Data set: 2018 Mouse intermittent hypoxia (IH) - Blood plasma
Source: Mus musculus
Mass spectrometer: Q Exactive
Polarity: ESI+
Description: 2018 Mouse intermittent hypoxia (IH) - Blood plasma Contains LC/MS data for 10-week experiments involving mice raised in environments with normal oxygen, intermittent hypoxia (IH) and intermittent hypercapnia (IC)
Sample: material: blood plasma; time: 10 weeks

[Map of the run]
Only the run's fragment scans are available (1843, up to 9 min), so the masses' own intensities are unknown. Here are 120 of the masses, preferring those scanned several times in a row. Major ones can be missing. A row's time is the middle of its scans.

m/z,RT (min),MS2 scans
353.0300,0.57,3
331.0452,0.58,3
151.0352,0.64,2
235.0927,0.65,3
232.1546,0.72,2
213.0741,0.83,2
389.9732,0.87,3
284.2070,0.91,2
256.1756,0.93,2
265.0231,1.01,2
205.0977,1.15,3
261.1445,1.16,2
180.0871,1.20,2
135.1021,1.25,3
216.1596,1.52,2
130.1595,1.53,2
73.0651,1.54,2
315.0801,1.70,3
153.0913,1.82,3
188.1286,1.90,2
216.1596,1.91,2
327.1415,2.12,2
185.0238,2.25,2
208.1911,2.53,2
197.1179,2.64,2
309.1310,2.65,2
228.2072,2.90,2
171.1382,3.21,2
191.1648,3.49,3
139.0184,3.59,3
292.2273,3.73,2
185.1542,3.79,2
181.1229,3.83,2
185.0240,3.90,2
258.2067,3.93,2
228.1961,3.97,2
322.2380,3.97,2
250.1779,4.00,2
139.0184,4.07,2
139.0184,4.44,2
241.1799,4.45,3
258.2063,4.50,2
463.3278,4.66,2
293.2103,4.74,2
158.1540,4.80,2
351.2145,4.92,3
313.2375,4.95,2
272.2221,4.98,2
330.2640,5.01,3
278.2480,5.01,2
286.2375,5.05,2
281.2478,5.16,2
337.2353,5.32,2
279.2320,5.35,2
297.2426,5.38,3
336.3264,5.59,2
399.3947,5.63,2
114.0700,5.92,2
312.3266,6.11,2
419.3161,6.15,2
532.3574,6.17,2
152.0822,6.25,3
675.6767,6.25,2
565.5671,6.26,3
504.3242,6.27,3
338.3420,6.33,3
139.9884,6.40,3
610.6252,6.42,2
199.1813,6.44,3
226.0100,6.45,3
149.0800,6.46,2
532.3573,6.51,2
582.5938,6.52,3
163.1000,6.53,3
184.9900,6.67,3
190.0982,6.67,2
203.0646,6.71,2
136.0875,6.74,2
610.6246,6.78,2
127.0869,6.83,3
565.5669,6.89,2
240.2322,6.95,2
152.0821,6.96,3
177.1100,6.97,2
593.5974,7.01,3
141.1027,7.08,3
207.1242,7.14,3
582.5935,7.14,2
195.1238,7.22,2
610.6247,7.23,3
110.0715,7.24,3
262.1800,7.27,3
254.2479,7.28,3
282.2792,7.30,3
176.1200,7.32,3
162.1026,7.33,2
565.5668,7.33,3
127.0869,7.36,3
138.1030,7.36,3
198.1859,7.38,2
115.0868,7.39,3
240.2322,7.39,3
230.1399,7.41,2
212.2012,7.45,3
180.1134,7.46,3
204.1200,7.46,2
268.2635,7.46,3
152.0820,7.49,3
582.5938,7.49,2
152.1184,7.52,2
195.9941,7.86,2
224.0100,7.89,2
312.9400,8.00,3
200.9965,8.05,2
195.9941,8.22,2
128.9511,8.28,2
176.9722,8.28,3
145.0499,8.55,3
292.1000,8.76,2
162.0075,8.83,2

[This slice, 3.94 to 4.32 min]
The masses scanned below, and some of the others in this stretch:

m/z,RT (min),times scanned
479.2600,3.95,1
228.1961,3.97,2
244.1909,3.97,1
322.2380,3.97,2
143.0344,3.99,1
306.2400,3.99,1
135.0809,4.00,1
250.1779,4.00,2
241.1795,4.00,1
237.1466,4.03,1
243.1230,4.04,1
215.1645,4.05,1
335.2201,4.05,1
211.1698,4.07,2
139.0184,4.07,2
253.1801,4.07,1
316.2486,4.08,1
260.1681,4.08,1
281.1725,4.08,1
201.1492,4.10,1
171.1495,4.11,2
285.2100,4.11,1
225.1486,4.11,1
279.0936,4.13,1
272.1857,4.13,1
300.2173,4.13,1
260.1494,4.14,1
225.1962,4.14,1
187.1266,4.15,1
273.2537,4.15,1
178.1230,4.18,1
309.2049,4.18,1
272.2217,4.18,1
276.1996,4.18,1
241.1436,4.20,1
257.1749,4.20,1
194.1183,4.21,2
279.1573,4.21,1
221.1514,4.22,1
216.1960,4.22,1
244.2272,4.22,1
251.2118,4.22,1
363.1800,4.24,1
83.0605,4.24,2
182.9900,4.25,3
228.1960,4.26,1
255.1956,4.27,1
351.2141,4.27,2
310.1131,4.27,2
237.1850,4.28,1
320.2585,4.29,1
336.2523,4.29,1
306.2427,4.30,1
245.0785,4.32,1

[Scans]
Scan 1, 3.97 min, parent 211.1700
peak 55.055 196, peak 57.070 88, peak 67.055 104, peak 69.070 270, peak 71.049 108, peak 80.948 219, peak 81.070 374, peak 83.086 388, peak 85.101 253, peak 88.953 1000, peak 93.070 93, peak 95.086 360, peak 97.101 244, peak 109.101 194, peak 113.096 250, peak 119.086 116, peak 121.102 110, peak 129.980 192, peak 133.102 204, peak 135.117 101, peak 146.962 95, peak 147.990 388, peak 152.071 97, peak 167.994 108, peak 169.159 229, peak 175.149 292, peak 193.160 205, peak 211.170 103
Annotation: Ion formula C13H23O2+; adduct and structure open.
Assigned peaks:
211.170: precursor
193.160: C13H21O+ loss of H2O
175.149: C13H19+ loss of 2 H2O
169.159: C11H21O+ loss of C2H2O
135.117: C10H15+ loss of C3H8O2
133.102: C10H13+
121.102: C9H13+ loss of C4H10O2
113.096: C7H13O+ loss of C6H10O
109.101: C8H13+ loss of C5H10O2
97.101: C7H13+ loss of C6H10O2
95.086: C7H11+ loss of C6H12O2
93.070: C7H9+ loss of C6H14O2
85.101: C6H13+ loss of C7H10O2
83.086: C6H11+ loss of C7H12O2
81.070: C6H9+ loss of C7H14O2
71.049: C4H7O+ loss of C9H16O
69.070: C5H9+ loss of C8H14O2
67.055: C5H7+ loss of C8H16O2
57.070: C4H9+ loss of C9H14O2
55.055: C4H7+ loss of C9H16O2

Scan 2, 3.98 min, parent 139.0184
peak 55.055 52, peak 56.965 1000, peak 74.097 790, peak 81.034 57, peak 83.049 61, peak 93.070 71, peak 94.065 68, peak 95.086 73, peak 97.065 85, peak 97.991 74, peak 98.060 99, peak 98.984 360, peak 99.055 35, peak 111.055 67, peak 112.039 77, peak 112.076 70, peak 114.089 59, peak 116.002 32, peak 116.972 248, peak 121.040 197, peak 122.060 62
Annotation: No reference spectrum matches. Formula: undetermined.

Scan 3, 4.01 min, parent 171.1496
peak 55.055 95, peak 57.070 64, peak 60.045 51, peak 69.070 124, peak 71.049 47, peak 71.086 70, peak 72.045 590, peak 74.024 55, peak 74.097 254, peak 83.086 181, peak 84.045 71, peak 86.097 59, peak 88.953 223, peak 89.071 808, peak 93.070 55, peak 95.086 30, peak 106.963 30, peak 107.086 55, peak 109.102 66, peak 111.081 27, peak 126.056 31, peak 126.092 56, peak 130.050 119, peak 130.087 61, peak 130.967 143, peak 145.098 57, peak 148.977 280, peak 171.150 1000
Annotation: Tentatively 3-Cyclohexyl-1,1-dimethylurea, CN(C)C(=O)NC1CCCCC1 (C9H18N2O, [M+H]+).
Assigned peaks:
171.150: precursor
126.092: C7H12NO+ loss of C2H7N
109.102: C8H13+ loss of CH6N2O
107.086: C8H11+
93.070: C7H9+
89.071: C3H9N2O+ loss of C6H10
86.097: C5H12N+ loss of C4H7NO
84.045: C4H6NO+ loss of C5H13N
83.086: C6H11+ loss of C3H8N2O
74.097: C4H12N+ loss of C5H7NO
72.045: C3H6NO+ loss of C6H13N
71.086: C5H11+ loss of C4H8N2O
71.049: C4H7O+ loss of C5H12N2
69.070: C5H9+ loss of C4H10N2O
60.045: C2H6NO+ loss of C7H13N
57.070: C4H9+ loss of C5H10N2O
55.055: C4H7+ loss of C5H12N2O
Possible structures for C9H18N2O [M+H]+ (probability):
3-Cyclohexyl-1,1-dimethylurea, CN(C)C(=O)NC1CCCCC1, p=0.57
something else, p=0.43

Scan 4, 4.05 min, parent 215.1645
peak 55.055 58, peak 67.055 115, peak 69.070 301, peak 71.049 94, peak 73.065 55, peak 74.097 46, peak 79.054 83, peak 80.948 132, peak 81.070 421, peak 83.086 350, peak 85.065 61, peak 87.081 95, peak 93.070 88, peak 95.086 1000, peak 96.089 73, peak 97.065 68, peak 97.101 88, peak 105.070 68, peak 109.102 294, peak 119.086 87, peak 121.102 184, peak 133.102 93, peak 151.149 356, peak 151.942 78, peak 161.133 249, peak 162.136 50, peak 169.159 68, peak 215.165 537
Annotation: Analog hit: Dodecanedioic acid | O=C(O)CCCCCCCCCCC(=O)O | [M+H-H2O]+ | delta +2.0157 | +H2. That gives C12H23O3+. Likely change: two more hydrogens (a reduced form). The scaffold is a hypothesis.
Assigned peaks:
215.165: precursor
169.159: C11H21O+ loss of CH2O2
161.133: C12H17+ loss of 3 H2O
151.149: C11H19+ loss of CH2O2 + H2O
133.102: C10H13+
121.102: C9H13+
119.086: C9H11+
109.102: C8H13+ loss of C4H10O3
105.070: C8H9+
97.101: C7H13+ loss of C5H10O3
97.065: C6H9O+ loss of C6H14O2
95.086: C7H11+ loss of C5H12O3
93.070: C7H9+
87.081: C5H11O+ loss of C7H12O2
85.065: C5H9O+ loss of C7H14O2
83.086: C6H11+ loss of C6H12O3
81.070: C6H9+ loss of C6H14O3
79.054: C6H7+
73.065: C4H9O+ loss of C8H14O2
71.049: C4H7O+ loss of C8H16O2
69.070: C5H9+ loss of C7H14O3
67.055: C5H7+ loss of C7H16O3
55.055: C4H7+ loss of C8H16O3

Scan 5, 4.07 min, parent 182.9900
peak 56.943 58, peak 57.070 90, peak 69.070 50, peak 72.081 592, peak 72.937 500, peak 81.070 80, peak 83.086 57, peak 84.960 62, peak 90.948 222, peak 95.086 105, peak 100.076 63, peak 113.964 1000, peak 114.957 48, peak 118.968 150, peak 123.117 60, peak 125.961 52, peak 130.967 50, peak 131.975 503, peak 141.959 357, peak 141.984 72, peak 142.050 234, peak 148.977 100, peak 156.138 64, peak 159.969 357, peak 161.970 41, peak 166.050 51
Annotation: Likely inorganic or metal-containing ion. A better scan would help confirm this.

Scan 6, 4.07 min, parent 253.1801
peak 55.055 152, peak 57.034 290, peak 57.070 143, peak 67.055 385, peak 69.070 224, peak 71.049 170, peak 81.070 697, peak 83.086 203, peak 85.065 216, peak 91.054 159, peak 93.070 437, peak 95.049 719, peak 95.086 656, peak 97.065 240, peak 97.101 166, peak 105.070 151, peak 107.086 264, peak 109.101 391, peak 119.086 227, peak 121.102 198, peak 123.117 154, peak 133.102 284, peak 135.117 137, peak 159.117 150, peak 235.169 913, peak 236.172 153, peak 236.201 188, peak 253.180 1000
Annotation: Ion formula C15H25O3+; adduct and structure open.
Assigned peaks:
253.180: precursor
235.169: C15H23O2+ loss of H2O
159.117: C12H15+
135.117: C10H15+ loss of C5H10O3
133.102: C10H13+ loss of C5H12O3
123.117: C9H15+ loss of C6H10O3
121.102: C9H13+ loss of C6H12O3
119.086: C9H11+ loss of C6H14O3
109.101: C8H13+ loss of C7H12O3
107.086: C8H11+ loss of C7H14O3
105.070: C8H9+ loss of C7H16O3
97.101: C7H13+ loss of C8H12O3
97.065: C6H9O+ loss of C9H16O2
95.086: C7H11+ loss of C8H14O3
95.049: C6H7O+ loss of C9H18O2
93.070: C7H9+ loss of C8H16O3
91.054: C7H7+ loss of C8H18O3
85.065: C5H9O+ loss of C10H16O2
83.086: C6H11+ loss of C9H14O3
81.070: C6H9+ loss of C9H16O3
71.049: C4H7O+ loss of C11H18O2
69.070: C5H9+ loss of C10H16O3
67.055: C5H7+ loss of C10H18O3
57.070: C4H9+ loss of C11H16O3
57.034: C3H5O+ loss of C12H20O2
55.055: C4H7+ loss of C11H18O3

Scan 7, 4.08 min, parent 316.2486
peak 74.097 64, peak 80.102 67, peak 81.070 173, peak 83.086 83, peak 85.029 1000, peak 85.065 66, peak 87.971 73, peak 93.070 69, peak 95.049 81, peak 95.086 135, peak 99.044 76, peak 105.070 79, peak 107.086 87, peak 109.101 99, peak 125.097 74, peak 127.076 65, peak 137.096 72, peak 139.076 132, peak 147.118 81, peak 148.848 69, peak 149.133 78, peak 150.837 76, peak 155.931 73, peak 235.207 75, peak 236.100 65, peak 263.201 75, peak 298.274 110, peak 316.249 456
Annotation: Tentative composition C17H34NO4+.
Assigned peaks:
316.249: precursor
263.201: C17H27O2+ loss of 2 H2O + NH3
235.207: C16H27O+
149.133: C11H17+
147.118: C11H15+
139.076: C8H11O2+
137.096: C9H13O+
127.076: C7H11O2+ loss of C10H23NO2
125.097: C8H13O+ loss of C9H21NO3
109.101: C8H13+
107.086: C8H11+
105.070: C8H9+
99.044: C5H7O2+
95.086: C7H11+
95.049: C6H7O+
93.070: C7H9+
85.065: C5H9O+
85.029: C4H5O2+
83.086: C6H11+
81.070: C6H9+

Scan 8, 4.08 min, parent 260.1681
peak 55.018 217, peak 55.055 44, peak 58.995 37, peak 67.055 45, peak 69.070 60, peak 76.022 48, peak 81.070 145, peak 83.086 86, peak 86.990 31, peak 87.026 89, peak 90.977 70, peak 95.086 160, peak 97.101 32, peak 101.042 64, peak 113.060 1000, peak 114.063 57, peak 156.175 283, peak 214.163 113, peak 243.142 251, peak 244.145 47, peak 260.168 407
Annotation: C13H26NO2S+; most likely C13H25NO2S as [M+H]+. No structure assigned.
Assigned peaks:
260.168: precursor
243.142: C13H23O2S+ loss of NH3
214.163: C12H24NS+ loss of CH2O2
156.175: C10H22N+ loss of C3H4O2S
113.060: C6H9O2+ loss of C7H17NS
101.042: C5H9S+ loss of C8H17NO2
95.086: C7H11+ loss of C6H15NO2S
87.026: C4H7S+ loss of C9H19NO2
83.086: C6H11+ loss of C7H15NO2S
81.070: C6H9+ loss of C7H17NO2S
76.022: C2H6NS+ loss of C11H20O2
69.070: C5H9+ loss of C8H17NO2S
67.055: C5H7+ loss of C8H19NO2S
55.055: C4H7+
55.018: C3H3O+
Possible structures for C13H25NO2S [M+H]+ (probability):
2-nonyl-1,3-thiazolidine-4-carboxylic acid, CCCCCCCCCC1NC(C(=O)O)CS1, p=0.43
something else, p=0.57

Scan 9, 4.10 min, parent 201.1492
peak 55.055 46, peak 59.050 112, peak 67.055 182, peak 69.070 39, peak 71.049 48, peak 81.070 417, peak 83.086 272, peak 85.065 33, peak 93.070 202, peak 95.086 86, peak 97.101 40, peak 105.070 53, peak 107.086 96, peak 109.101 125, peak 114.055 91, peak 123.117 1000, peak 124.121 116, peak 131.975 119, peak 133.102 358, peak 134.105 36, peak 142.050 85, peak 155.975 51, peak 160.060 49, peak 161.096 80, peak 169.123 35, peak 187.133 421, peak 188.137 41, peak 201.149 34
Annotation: C11H21O3+; most likely C11H20O3 as [M+H]+. No structure assigned.
Assigned peaks:
201.149: precursor
187.133: C10H19O3+ loss of CH2
133.102: C10H13+
123.117: C9H15+ loss of C2H6O3
109.101: C8H13+ loss of C3H8O3
107.086: C8H11+
105.070: C8H9+
97.101: C7H13+ loss of C4H8O3
95.086: C7H11+ loss of C4H10O3
93.070: C7H9+
83.086: C6H11+ loss of C5H10O3
81.070: C6H9+ loss of C5H12O3
71.049: C4H7O+ loss of C7H14O2
67.055: C5H7+ loss of C6H14O3
59.050: C3H7O+ loss of C8H14O2
55.055: C4H7+ loss of C7H14O3
Possible structures for C11H20O3 [M+H]+ (probability):
Methyl 9-oxodecanoate, COC(=O)CCCCCCCC(C)=O, p=0.43
methyl (2S,4S,6R)-2,4,6-trimethyl-7-oxoheptanoate, COC(=O)C(C)CC(C)CC(C)C=O, p=0.05
something else, p=0.52

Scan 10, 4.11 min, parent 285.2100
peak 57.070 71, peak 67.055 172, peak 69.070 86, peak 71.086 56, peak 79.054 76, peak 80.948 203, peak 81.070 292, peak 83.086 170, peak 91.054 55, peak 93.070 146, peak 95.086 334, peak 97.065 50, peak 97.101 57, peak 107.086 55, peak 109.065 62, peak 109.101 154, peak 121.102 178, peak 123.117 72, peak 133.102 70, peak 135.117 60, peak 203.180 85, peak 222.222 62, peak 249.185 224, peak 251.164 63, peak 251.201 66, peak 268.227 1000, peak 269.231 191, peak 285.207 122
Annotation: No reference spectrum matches. Formula: undetermined. Fragments with one fitting formula: 135.117 C10H15+, 123.117 C9H15+, 121.102 C9H13+, 109.101 C8H13+, 107.086 C8H11+, 97.101 C7H13+, 95.086 C7H11+, 93.070 C7H9+, 83.086 C6H11+, 81.070 C6H9+, 79.054 C6H7+, 71.086 C5H11+, 69.070 C5H9+, 67.055 C5H7+, 57.070 C4H9+.

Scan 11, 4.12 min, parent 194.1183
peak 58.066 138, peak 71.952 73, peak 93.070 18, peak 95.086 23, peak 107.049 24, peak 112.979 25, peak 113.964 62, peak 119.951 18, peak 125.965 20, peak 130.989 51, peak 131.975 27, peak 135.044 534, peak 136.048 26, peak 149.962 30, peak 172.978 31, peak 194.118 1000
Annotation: C11H16NO2+; most likely C11H15NO2 as [M+H]+. No structure assigned.
Assigned peaks:
194.118: precursor
135.044: C8H7O2+ loss of C3H9N
107.049: C7H7O+ loss of C4H9NO
95.086: C7H11+ loss of C4H5NO2
58.066: C3H8N+ loss of C8H8O2

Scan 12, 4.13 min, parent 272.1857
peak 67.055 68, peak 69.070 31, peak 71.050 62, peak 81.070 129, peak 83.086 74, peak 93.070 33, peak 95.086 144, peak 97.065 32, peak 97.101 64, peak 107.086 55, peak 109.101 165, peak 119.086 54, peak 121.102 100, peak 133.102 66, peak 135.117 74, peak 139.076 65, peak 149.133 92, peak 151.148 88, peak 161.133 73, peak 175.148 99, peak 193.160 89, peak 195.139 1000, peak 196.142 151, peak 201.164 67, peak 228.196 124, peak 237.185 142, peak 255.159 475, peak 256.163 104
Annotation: Ion formula C14H26NO4+; adduct and structure open.
Assigned peaks:
255.159: C14H23O4+ loss of NH3
228.196: C13H26NO2+ loss of CO2
195.139: C12H19O2+ loss of C2H7NO2
193.160: C13H21O+ loss of CH5NO3
175.148: C13H19+
161.133: C12H17+
151.148: C11H19+ loss of C3H7NO4
149.133: C11H17+ loss of C3H9NO4
139.076: C8H11O2+ loss of C6H15NO2
135.117: C10H15+ loss of C4H11NO4
133.102: C10H13+
121.102: C9H13+ loss of C5H13NO4
119.086: C9H11+
109.101: C8H13+ loss of C6H13NO4
107.086: C8H11+ loss of C6H15NO4
97.101: C7H13+ loss of C7H13NO4
95.086: C7H11+ loss of C7H15NO4
83.086: C6H11+ loss of C8H15NO4
81.070: C6H9+ loss of C8H17NO4
71.050: C4H7O+
67.055: C5H7+

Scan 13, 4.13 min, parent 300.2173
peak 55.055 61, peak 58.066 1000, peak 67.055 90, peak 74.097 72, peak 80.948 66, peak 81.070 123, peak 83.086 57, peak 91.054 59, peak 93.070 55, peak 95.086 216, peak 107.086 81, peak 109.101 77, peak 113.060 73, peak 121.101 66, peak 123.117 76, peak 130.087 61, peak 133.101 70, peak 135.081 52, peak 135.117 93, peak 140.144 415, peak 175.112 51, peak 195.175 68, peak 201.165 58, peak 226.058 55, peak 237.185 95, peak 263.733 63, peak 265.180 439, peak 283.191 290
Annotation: Ion formula C16H30NO4+; adduct and structure open.
Assigned peaks:
283.191: C16H27O4+ loss of NH3
265.180: C16H25O3+ loss of H2O + NH3
237.185: C15H25O2+ loss of CH5NO2
201.165: C15H21+
195.175: C13H23O+ loss of C3H7NO3
135.117: C10H15+ loss of C6H15NO4
135.081: C9H11O+
133.101: C10H13+
123.117: C9H15+ loss of C7H15NO4
121.101: C9H13+ loss of C7H17NO4
113.060: C6H9O2+ loss of C10H21NO2
109.101: C8H13+ loss of C8H17NO4
107.086: C8H11+ loss of C8H19NO4
95.086: C7H11+
93.070: C7H9+
91.054: C7H7+
83.086: C6H11+
81.070: C6H9+
67.055: C5H7+
55.055: C4H7+

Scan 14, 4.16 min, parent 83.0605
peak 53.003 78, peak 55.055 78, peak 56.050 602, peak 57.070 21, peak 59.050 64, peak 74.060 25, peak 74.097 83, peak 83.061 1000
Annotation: C4H7N2+; most likely C4H6N2 as [M+H]+. No structure assigned.
Assigned peaks:
83.061: precursor
56.050: C3H6N+ loss of HCN
Possible structures for C4H6N2 [M+H]+ (probability):
Fomepizole, Cc1cn[nH]c1, p=0.42
4-methylimidazole, Cc1cnc[nH]1, p=0.08
something else, p=0.50

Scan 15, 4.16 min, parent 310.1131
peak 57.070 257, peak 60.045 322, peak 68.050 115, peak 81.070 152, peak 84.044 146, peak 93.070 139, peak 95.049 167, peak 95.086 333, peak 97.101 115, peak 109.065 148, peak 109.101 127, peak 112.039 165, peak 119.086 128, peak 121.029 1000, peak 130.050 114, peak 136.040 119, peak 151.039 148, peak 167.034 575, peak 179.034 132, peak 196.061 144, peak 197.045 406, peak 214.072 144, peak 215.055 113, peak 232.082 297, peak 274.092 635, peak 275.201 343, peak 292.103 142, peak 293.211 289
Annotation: [M+H]+ of C11H19NO9; a weak lead is N-acetylneuraminate, CC(=O)NC1C(O)CC(O)(C(=O)O)OC1C(O)C(O)CO or something close to it.
Assigned peaks:
292.103: C11H18NO8+ loss of H2O
274.092: C11H16NO7+ loss of 2 H2O
232.082: C9H14NO6+ loss of C2H6O3
215.055: C9H11O6+
214.072: C9H12NO5+
197.045: C9H9O5+
196.061: C9H10NO4+
179.034: C9H7O4+
167.034: C8H7O4+
151.039: C8H7O3+
136.040: C7H6NO2+
130.050: C5H8NO3+ loss of C6H12O6
121.029: C7H5O2+
119.086: C9H11+
112.039: C5H6NO2+ loss of C6H14O7
109.101: C8H13+
109.065: C7H9O+
97.101: C7H13+
95.086: C7H11+
95.049: C6H7O+
93.070: C7H9+
84.044: C4H6NO+
81.070: C6H9+
68.050: C4H6N+
60.045: C2H6NO+
57.070: C4H9+
Possible structures for C11H19NO9 [M+H]+ (probability):
N-acetylneuraminate, CC(=O)NC1C(O)CC(O)(C(=O)O)OC1C(O)C(O)CO, p=0.39
Aceneuramic acid, CC(=O)NC(C(O)CC(=O)C(=O)O)C(O)C(O)C(O)CO, p=0.21
CC(=O)NC1C(O)CC(O)(C(=O)O)OC(CO)C(O)C1O, p=0.06
CC(=O)NC(C(O)C(O)CO)C1OC(O)(C(=O)O)CC1O, p=0.05
CC(=O)NC1C(O)CC(O)(C(=O)O)OC(C(O)CO)C1O, p=0.05
something else, p=0.24

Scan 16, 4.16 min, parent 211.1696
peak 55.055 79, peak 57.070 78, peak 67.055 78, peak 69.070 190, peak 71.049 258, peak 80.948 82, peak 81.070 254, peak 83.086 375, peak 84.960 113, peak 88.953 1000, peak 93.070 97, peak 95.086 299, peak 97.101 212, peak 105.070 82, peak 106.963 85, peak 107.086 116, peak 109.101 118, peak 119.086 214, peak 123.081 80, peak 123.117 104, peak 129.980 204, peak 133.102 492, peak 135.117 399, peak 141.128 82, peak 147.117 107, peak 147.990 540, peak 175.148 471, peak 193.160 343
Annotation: Ion formula C13H23O2+; adduct and structure open.
Assigned peaks:
193.160: C13H21O+ loss of H2O
175.148: C13H19+ loss of 2 H2O
147.117: C11H15+
141.128: C9H17O+ loss of C4H6O
135.117: C10H15+ loss of C3H8O2
133.102: C10H13+
123.117: C9H15+ loss of C4H8O2
123.081: C8H11O+ loss of C5H12O
109.101: C8H13+ loss of C5H10O2
107.086: C8H11+ loss of C5H12O2
105.070: C8H9+
97.101: C7H13+ loss of C6H10O2
95.086: C7H11+ loss of C6H12O2
93.070: C7H9+ loss of C6H14O2
83.086: C6H11+ loss of C7H12O2
81.070: C6H9+ loss of C7H14O2
71.049: C4H7O+ loss of C9H16O
69.070: C5H9+ loss of C8H14O2
67.055: C5H7+ loss of C8H16O2
57.070: C4H9+ loss of C9H14O2
55.055: C4H7+ loss of C9H16O2

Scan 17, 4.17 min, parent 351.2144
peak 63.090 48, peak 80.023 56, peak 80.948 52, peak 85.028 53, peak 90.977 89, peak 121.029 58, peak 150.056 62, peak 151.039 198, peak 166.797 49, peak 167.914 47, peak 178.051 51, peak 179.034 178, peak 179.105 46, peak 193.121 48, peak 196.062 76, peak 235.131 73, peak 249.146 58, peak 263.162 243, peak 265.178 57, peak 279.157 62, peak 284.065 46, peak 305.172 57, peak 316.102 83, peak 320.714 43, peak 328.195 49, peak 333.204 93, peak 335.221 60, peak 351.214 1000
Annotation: C18H32NaO5+; most likely C18H32O5 as [M+Na]+. No structure assigned. A better scan would help confirm this.
Assigned peaks:
351.214: precursor
333.204: C18H30NaO4+ loss of H2O
305.172: C16H26NaO4+ loss of C2H6O
279.157: C14H24NaO4+ loss of C4H8O
265.178: C14H26NaO3+ loss of C4H6O2
263.162: C14H24NaO3+ loss of C4H8O2
249.146: C13H22NaO3+ loss of C5H10O2
235.131: C12H20NaO3+ loss of C6H12O2
193.121: C10H18NaO2+ loss of C8H14O3
179.105: C9H16NaO2+ loss of C9H16O3
151.039: C8H7O3+
121.029: C7H5O2+
85.028: C4H5O2+

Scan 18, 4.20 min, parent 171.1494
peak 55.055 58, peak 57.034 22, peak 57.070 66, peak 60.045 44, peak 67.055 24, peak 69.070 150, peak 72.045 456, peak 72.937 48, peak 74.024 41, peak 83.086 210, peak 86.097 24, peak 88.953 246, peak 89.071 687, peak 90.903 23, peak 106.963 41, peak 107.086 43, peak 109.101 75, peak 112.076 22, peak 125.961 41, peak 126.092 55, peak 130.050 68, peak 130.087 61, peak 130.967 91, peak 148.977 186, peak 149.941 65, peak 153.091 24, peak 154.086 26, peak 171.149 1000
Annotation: Tentatively 3-Cyclohexyl-1,1-dimethylurea, CN(C)C(=O)NC1CCCCC1 (C9H18N2O, [M+H]+).
Assigned peaks:
171.149: precursor
126.092: C7H12NO+ loss of C2H7N
109.101: C8H13+ loss of CH6N2O
107.086: C8H11+
89.071: C3H9N2O+ loss of C6H10
83.086: C6H11+ loss of C3H8N2O
72.045: C3H6NO+ loss of C6H13N
69.070: C5H9+ loss of C4H10N2O
60.045: C2H6NO+ loss of C7H13N
57.070: C4H9+ loss of C5H10N2O
55.055: C4H7+ loss of C5H12N2O
Possible structures for C9H18N2O [M+H]+ (probability):
3-Cyclohexyl-1,1-dimethylurea, CN(C)C(=O)NC1CCCCC1, p=0.59
something else, p=0.41

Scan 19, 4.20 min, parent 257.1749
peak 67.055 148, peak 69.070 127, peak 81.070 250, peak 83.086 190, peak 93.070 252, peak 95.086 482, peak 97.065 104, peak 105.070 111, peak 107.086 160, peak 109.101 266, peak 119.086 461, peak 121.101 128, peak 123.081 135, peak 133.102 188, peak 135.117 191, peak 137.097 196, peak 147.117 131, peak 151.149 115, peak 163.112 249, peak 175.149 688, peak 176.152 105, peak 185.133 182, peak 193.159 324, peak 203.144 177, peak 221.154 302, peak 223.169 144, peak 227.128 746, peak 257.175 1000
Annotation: A weak lead: FA 14:2;O2, C14H24O4, [M+H]+.
Assigned peaks:
257.175: precursor
227.128: C12H19O4+ loss of C2H6
221.154: C14H21O2+ loss of 2 H2O
203.144: C14H19O+ loss of 3 H2O
193.159: C13H21O+ loss of CH2O2 + H2O
185.133: C14H17+
175.149: C13H19+
163.112: C11H15O+
151.149: C11H19+ loss of C3H6O4
147.117: C11H15+
137.097: C9H13O+ loss of C5H12O3
135.117: C10H15+ loss of C4H10O4
133.102: C10H13+
123.081: C8H11O+ loss of C6H14O3
121.101: C9H13+ loss of C5H12O4
119.086: C9H11+
109.101: C8H13+ loss of C6H12O4
107.086: C8H11+ loss of C6H14O4
105.070: C8H9+
97.065: C6H9O+ loss of C8H16O3
95.086: C7H11+ loss of C7H14O4
93.070: C7H9+ loss of C7H16O4
83.086: C6H11+ loss of C8H14O4
81.070: C6H9+ loss of C8H16O4
69.070: C5H9+ loss of C9H16O4
67.055: C5H7+ loss of C9H18O4

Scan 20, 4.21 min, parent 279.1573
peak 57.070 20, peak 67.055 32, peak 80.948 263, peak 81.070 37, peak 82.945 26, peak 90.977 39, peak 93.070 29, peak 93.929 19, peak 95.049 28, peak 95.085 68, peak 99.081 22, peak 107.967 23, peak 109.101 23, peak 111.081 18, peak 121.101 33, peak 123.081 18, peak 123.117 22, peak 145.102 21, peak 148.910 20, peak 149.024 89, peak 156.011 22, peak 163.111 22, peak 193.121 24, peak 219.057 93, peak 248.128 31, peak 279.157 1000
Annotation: Elutes with scan 19, and the two masses fit one molecule, C14H24O4, as [M+H]+ there and [M+Na]+ here. The ion is then C14H24NaO4+.

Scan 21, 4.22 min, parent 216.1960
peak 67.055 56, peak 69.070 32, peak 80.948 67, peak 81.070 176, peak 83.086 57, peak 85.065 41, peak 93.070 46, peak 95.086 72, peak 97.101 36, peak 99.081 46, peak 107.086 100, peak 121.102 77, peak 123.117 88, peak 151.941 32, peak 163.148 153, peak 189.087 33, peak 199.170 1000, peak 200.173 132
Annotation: Ion formula C12H26NO2+; adduct and structure open.
Assigned peaks:
199.170: C12H23O2+ loss of NH3
163.148: C12H19+ loss of 2 H2O + NH3
123.117: C9H15+
121.102: C9H13+
107.086: C8H11+
99.081: C6H11O+ loss of C6H15NO
95.086: C7H11+
93.070: C7H9+
85.065: C5H9O+ loss of C7H17NO
83.086: C6H11+ loss of C6H15NO2
81.070: C6H9+
67.055: C5H7+

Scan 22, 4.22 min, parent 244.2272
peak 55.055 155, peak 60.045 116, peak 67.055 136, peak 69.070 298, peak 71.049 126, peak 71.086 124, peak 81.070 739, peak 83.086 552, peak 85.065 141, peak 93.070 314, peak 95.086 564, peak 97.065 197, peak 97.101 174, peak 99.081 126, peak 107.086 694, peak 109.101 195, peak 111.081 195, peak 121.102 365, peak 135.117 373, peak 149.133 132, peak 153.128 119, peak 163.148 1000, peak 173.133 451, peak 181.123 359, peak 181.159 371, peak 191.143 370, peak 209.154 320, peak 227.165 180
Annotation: Ion formula C14H30NO2+; adduct and structure open.
Assigned peaks:
181.159: C12H21O+
163.148: C12H19+
149.133: C11H17+
121.102: C9H13+
111.081: C7H11O+
109.101: C8H13+
107.086: C8H11+
99.081: C6H11O+ loss of C8H19NO
97.101: C7H13+ loss of C7H17NO2
97.065: C6H9O+
95.086: C7H11+
93.070: C7H9+
85.065: C5H9O+ loss of C9H21NO
83.086: C6H11+ loss of C8H19NO2
81.070: C6H9+
71.086: C5H11+ loss of C9H19NO2
71.049: C4H7O+ loss of C10H23NO
69.070: C5H9+ loss of C9H21NO2
67.055: C5H7+
55.055: C4H7+ loss of C10H23NO2

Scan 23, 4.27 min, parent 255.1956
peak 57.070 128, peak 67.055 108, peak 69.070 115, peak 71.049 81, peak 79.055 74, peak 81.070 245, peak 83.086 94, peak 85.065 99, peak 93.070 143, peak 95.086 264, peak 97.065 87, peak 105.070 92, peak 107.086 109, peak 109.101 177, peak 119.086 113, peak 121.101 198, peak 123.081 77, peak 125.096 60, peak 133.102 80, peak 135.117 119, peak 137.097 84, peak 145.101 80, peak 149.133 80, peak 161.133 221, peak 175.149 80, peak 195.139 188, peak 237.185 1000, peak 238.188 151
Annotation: Ion formula C15H27O3+; adduct and structure open.
Assigned peaks:
237.185: C15H25O2+ loss of H2O
195.139: C12H19O2+ loss of C3H8O
175.149: C13H19+
161.133: C12H17+
149.133: C11H17+ loss of C4H10O3
137.097: C9H13O+ loss of C6H14O2
135.117: C10H15+ loss of C5H12O3
133.102: C10H13+
125.096: C8H13O+ loss of C7H14O2
123.081: C8H11O+ loss of C7H16O2
121.101: C9H13+ loss of C6H14O3
119.086: C9H11+
109.101: C8H13+ loss of C7H14O3
107.086: C8H11+ loss of C7H16O3
105.070: C8H9+
97.065: C6H9O+ loss of C9H18O2
95.086: C7H11+ loss of C8H16O3
93.070: C7H9+ loss of C8H18O3
85.065: C5H9O+ loss of C10H18O2
83.086: C6H11+ loss of C9H16O3
81.070: C6H9+ loss of C9H18O3
79.055: C6H7+ loss of C9H20O3
71.049: C4H7O+ loss of C11H20O2
69.070: C5H9+ loss of C10H18O3
67.055: C5H7+ loss of C10H20O3
57.070: C4H9+ loss of C11H18O3

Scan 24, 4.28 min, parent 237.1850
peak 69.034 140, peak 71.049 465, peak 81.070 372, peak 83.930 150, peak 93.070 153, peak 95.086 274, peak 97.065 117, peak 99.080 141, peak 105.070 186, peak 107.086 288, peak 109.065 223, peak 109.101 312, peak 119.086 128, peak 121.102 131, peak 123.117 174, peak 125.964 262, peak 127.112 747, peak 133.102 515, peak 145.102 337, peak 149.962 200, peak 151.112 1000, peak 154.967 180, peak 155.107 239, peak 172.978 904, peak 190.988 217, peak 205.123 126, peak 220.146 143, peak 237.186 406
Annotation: Ion formula C15H25O2+; adduct and structure open.
Assigned peaks:
237.186: precursor
155.107: C9H15O2+ loss of C6H10
151.112: C10H15O+ loss of C5H10O
133.102: C10H13+ loss of C5H12O2
127.112: C8H15O+ loss of C7H10O
123.117: C9H15+ loss of C6H10O2
121.102: C9H13+ loss of C6H12O2
119.086: C9H11+ loss of C6H14O2
109.101: C8H13+ loss of C7H12O2
109.065: C7H9O+ loss of C8H16O
107.086: C8H11+ loss of C7H14O2
105.070: C8H9+ loss of C7H16O2
99.080: C6H11O+ loss of C9H14O
97.065: C6H9O+ loss of C9H16O
95.086: C7H11+ loss of C8H14O2
93.070: C7H9+ loss of C8H16O2
81.070: C6H9+ loss of C9H16O2
71.049: C4H7O+ loss of C11H18O
69.034: C4H5O+ loss of C11H20O

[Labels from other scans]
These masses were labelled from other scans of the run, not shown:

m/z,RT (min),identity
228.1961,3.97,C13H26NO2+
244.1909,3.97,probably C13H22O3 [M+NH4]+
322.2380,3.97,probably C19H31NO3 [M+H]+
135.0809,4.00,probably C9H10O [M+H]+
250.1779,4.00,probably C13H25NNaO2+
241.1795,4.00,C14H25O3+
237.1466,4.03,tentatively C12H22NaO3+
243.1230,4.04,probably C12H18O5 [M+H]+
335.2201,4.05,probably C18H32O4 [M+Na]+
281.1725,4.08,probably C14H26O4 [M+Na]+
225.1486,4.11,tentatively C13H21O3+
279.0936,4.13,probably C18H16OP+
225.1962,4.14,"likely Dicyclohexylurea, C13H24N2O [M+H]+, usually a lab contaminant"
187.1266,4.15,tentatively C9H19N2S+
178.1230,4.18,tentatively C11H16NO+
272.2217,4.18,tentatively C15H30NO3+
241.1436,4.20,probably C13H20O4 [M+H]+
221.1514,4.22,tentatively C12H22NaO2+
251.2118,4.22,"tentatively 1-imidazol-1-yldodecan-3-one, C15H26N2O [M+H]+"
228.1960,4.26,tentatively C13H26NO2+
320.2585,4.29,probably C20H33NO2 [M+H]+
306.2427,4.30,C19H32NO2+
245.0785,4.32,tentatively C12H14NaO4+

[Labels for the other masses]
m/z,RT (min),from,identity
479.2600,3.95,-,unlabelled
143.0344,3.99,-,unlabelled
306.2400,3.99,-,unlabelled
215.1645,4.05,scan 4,C12H23O3+
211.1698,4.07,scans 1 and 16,C13H23O2+
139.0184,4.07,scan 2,unlabelled
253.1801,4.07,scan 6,C15H25O3+
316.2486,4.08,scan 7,tentatively C17H34NO4+
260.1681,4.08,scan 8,probably C13H25NO2S [M+H]+
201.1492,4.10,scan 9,probably C11H20O3 [M+H]+
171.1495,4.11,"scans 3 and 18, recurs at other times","tentatively 3-Cyclohexyl-1,1-dimethylurea, C9H18N2O [M+H]+ (perhaps background, or a peak's tail)"
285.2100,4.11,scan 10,unlabelled
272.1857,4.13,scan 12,C14H26NO4+
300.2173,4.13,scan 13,C16H30NO4+
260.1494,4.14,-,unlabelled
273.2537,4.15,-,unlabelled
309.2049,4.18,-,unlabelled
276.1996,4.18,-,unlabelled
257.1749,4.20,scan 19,"tentatively FA 14:2;O2, C14H24O4 [M+H]+"
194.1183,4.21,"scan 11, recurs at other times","probably C11H15NO2 [M+H]+ (perhaps background, or a peak's tail)"
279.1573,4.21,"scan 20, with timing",probably [M+Na]+ of the molecule that gives 257.1749 (tentatively FA 14:2;O2)
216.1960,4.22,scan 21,C12H26NO2+
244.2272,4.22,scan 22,C14H30NO2+
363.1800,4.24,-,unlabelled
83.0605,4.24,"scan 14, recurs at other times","probably C4H6N2 [M+H]+ (perhaps background, or a peak's tail)"
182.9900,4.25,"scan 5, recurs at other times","probably an inorganic or metal-containing ion (perhaps background, or a peak's tail)"
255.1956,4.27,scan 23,C15H27O3+
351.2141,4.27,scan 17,probably C18H32O5 [M+Na]+
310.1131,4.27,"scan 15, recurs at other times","tentatively N-acetylneuraminate or an isomer, C11H19NO9 [M+H]+ (perhaps background, or a peak's tail)"
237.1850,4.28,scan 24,C15H25O2+
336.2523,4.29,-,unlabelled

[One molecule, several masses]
- At 4.20 min, 2 masses probably come from one molecule, tentatively FA 14:2;O2 (C14H24O4): 257.1749 [M+H]+ and 279.1573 [M+Na]+.